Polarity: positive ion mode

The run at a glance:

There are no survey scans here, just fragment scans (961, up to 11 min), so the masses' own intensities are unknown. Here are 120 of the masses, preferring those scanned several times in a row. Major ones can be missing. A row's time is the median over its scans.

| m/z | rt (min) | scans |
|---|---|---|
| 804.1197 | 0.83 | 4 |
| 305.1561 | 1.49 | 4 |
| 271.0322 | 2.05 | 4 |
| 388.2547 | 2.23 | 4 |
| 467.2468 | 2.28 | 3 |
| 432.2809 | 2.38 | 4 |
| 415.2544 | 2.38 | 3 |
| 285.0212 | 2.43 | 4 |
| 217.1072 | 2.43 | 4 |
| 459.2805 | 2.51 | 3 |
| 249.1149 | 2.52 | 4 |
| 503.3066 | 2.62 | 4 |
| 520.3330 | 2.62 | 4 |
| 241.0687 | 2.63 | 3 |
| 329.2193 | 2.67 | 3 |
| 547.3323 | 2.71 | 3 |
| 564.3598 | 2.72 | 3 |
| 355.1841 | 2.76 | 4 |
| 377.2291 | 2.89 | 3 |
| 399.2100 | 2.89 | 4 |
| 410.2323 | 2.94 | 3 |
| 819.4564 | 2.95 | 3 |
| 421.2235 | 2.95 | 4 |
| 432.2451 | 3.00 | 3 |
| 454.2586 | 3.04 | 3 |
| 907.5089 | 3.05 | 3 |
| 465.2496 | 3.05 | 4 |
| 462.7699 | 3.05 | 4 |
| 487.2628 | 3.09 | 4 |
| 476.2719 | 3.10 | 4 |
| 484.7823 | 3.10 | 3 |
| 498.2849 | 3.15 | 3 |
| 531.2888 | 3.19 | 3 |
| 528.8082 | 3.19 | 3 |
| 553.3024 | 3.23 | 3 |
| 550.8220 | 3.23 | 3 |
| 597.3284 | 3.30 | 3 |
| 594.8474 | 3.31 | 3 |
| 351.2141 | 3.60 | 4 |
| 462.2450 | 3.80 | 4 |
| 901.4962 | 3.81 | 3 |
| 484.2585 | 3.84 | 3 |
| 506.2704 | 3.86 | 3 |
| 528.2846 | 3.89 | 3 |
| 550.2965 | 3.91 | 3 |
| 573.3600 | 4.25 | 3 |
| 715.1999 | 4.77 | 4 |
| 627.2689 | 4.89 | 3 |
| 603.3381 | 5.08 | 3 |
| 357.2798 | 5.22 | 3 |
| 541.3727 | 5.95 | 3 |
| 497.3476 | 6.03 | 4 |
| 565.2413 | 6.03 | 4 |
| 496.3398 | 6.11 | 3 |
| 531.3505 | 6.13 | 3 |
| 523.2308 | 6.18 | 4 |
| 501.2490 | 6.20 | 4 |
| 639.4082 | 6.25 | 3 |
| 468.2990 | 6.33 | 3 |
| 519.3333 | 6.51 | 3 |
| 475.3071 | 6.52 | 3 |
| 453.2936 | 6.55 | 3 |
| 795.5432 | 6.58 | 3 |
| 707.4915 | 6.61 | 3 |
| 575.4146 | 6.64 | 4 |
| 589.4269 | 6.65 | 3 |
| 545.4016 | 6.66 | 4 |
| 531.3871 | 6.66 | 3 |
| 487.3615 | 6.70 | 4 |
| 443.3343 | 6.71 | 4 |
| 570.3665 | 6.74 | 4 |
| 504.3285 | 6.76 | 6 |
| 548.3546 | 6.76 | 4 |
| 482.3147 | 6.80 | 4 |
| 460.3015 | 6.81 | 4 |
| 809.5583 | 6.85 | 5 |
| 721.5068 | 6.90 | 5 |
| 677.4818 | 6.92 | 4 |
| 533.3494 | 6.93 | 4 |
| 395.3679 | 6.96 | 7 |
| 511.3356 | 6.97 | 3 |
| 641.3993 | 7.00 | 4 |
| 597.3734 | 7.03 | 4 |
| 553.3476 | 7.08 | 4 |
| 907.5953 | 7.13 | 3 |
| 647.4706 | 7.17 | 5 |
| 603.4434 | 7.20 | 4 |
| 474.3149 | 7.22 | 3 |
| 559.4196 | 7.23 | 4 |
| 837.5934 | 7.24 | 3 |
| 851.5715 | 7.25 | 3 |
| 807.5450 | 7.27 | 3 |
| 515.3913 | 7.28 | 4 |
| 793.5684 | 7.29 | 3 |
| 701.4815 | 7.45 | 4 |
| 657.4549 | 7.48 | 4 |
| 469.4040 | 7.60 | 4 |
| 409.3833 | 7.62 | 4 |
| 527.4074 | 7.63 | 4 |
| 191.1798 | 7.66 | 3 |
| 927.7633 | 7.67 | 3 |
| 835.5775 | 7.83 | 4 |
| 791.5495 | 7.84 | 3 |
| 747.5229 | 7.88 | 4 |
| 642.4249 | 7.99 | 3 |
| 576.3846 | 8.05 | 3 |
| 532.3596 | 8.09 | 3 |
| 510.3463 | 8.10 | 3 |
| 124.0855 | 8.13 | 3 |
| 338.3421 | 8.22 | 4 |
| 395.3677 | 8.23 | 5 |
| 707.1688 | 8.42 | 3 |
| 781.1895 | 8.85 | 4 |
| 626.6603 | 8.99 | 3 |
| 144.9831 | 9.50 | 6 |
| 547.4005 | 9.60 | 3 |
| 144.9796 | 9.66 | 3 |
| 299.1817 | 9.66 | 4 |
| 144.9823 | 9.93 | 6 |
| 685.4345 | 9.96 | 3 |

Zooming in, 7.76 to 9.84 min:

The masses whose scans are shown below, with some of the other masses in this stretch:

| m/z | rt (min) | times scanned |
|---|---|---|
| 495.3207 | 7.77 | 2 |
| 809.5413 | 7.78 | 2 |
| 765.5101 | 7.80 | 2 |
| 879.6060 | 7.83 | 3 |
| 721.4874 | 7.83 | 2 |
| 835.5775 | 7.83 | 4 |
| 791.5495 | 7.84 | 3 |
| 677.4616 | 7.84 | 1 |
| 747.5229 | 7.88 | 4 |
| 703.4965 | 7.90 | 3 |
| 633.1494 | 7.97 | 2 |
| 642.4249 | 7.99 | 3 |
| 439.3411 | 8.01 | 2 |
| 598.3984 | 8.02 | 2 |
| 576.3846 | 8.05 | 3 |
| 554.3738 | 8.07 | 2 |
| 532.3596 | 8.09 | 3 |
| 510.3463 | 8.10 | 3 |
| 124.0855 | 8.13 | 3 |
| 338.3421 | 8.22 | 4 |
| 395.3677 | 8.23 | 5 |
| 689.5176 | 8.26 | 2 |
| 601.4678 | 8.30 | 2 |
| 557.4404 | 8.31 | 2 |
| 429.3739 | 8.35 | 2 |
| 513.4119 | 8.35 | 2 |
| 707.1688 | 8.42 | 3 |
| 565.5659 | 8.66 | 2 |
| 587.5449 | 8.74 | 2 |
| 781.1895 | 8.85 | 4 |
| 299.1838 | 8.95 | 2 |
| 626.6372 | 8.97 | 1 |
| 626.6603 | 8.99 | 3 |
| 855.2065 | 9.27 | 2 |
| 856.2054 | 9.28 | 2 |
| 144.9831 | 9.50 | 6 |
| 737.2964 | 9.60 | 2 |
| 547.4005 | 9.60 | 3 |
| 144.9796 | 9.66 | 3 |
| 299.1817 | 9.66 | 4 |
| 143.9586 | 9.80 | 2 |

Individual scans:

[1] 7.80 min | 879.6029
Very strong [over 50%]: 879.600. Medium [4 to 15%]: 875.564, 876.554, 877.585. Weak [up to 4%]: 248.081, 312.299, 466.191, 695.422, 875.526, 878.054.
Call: Best ion formula, uncertain: C44H88NaO15+. This ion alone may not settle the call.

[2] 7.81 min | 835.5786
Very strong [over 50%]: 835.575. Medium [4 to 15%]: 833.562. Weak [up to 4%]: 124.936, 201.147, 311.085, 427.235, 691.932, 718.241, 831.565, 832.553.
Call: Best ion formula, uncertain: C42H84NaO14+. This ion alone may not settle the call.

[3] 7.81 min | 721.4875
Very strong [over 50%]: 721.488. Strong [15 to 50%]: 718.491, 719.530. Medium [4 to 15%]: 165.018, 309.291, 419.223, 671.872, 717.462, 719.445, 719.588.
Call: No annotation.

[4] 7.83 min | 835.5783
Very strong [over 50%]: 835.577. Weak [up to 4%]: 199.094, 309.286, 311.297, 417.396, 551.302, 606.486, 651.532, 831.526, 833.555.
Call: Best ion formula, uncertain: C42H84NaO14+. This ion alone may not settle the call.

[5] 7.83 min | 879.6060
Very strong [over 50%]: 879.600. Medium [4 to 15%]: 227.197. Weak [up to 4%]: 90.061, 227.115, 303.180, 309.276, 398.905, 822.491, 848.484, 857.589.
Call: Best ion formula, uncertain: C44H88NaO15+. This ion alone may not settle the call.

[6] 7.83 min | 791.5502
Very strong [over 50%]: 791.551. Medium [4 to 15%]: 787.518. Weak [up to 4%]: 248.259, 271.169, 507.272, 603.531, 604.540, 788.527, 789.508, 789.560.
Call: Best ion formula, uncertain: C41H80N2O10P+. This scan alone may not settle the call.

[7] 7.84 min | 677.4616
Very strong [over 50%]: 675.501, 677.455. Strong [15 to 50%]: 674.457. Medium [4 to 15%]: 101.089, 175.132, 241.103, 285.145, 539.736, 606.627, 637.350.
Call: No annotation.

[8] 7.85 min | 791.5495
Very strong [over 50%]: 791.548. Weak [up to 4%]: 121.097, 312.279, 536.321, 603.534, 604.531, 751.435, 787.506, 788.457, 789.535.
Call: Ion formula C40H80NaO13+; adduct and structure open. This ion alone may not settle the call.

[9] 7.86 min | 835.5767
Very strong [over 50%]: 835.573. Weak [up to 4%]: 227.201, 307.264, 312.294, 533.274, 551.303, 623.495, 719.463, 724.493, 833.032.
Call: Best ion formula, uncertain: C42H84NaO14+. This ion alone may not settle the call.

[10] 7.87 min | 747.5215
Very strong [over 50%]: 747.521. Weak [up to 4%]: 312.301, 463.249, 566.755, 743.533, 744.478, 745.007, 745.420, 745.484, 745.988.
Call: Best ion formula, uncertain: C38H76NaO12+. This scan alone may not settle the call.

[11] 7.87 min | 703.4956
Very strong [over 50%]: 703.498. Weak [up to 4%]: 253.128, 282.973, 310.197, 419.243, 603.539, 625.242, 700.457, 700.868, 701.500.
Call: Best ion formula, uncertain: C36H72NaO11+. This scan alone may not settle the call.

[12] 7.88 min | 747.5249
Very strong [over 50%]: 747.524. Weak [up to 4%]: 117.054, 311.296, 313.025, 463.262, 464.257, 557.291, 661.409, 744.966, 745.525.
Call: Best ion formula, uncertain: C38H76NaO12+. This scan alone may not settle the call.

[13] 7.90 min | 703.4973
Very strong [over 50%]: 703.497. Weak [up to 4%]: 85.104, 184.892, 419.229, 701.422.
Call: Ion formula C36H72NaO11+; adduct and structure open. This scan alone may not settle the call.

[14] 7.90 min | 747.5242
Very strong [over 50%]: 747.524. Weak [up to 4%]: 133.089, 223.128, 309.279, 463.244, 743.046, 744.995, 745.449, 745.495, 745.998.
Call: Best ion formula, uncertain: C38H76NaO12+. This scan alone may not settle the call.

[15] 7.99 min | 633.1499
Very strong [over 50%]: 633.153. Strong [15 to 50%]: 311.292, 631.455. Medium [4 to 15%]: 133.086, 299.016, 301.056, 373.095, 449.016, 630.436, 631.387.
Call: Fragments with one fitting formula: 133.086 C6H13O3+.

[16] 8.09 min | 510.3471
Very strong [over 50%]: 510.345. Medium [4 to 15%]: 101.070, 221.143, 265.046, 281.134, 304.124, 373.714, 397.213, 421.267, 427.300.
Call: Best ion formula, uncertain: C25H54NO5P2+. This scan alone may not settle the call.

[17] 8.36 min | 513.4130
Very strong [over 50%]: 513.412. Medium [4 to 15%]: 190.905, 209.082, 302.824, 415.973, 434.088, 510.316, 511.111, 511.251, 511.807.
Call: Best ion formula, uncertain: C28H58NaO6+. This ion alone may not settle the call.

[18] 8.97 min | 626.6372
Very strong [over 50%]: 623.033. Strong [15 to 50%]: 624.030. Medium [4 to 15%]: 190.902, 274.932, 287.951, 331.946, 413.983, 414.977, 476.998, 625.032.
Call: Reads as inorganic or metal-containing ion. Estimated probability 0.65.

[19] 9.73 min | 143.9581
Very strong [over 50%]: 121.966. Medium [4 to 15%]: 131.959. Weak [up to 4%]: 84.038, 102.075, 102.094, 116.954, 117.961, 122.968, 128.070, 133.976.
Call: Reads as inorganic or metal-containing ion. This scan alone may not settle the call. Estimated probability 0.78.

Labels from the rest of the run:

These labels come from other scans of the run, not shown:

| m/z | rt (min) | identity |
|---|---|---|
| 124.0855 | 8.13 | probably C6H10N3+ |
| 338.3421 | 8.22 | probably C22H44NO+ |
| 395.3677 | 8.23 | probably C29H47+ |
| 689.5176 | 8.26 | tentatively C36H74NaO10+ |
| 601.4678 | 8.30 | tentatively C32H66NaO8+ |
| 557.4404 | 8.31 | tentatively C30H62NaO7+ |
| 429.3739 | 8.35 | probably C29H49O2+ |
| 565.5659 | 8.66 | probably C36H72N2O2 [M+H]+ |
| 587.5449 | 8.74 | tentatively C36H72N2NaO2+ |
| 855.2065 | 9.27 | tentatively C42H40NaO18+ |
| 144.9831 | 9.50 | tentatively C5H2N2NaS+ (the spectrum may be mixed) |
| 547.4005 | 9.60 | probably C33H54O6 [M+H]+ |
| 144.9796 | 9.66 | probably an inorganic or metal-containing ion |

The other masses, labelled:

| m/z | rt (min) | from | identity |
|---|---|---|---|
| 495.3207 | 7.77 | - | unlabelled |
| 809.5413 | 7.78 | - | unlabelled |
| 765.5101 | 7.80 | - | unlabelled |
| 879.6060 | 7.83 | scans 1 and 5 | tentatively C44H88NaO15+ |
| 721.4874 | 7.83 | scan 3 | unlabelled |
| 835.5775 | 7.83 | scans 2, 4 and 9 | tentatively C42H84NaO14+ |
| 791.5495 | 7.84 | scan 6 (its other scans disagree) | tentatively C41H80N2O10P+ |
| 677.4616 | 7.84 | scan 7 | unlabelled |
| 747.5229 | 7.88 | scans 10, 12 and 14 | tentatively C38H76NaO12+ |
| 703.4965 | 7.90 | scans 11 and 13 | tentatively C36H72NaO11+ |
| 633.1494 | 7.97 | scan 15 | unlabelled |
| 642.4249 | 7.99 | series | likely an ethoxylated polymer, one of a series 44.026 Da apart in neutral mass |
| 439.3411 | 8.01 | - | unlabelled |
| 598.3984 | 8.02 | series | likely an ethoxylated polymer, one of a series 44.026 Da apart in neutral mass |
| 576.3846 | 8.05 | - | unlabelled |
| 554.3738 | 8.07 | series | likely an ethoxylated polymer, one of a series 44.026 Da apart in neutral mass |
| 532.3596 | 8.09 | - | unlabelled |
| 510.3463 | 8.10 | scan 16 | tentatively C25H54NO5P2+, in a PEG-type series, so probably a contaminant |
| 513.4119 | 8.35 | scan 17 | tentatively C28H58NaO6+ |
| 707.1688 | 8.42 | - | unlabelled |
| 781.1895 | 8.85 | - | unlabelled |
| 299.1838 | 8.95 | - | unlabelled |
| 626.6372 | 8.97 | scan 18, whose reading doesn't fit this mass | unlabelled |
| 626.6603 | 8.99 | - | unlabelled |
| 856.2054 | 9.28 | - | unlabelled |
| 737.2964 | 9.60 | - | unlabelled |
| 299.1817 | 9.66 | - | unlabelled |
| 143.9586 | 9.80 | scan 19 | probably an inorganic or metal-containing ion |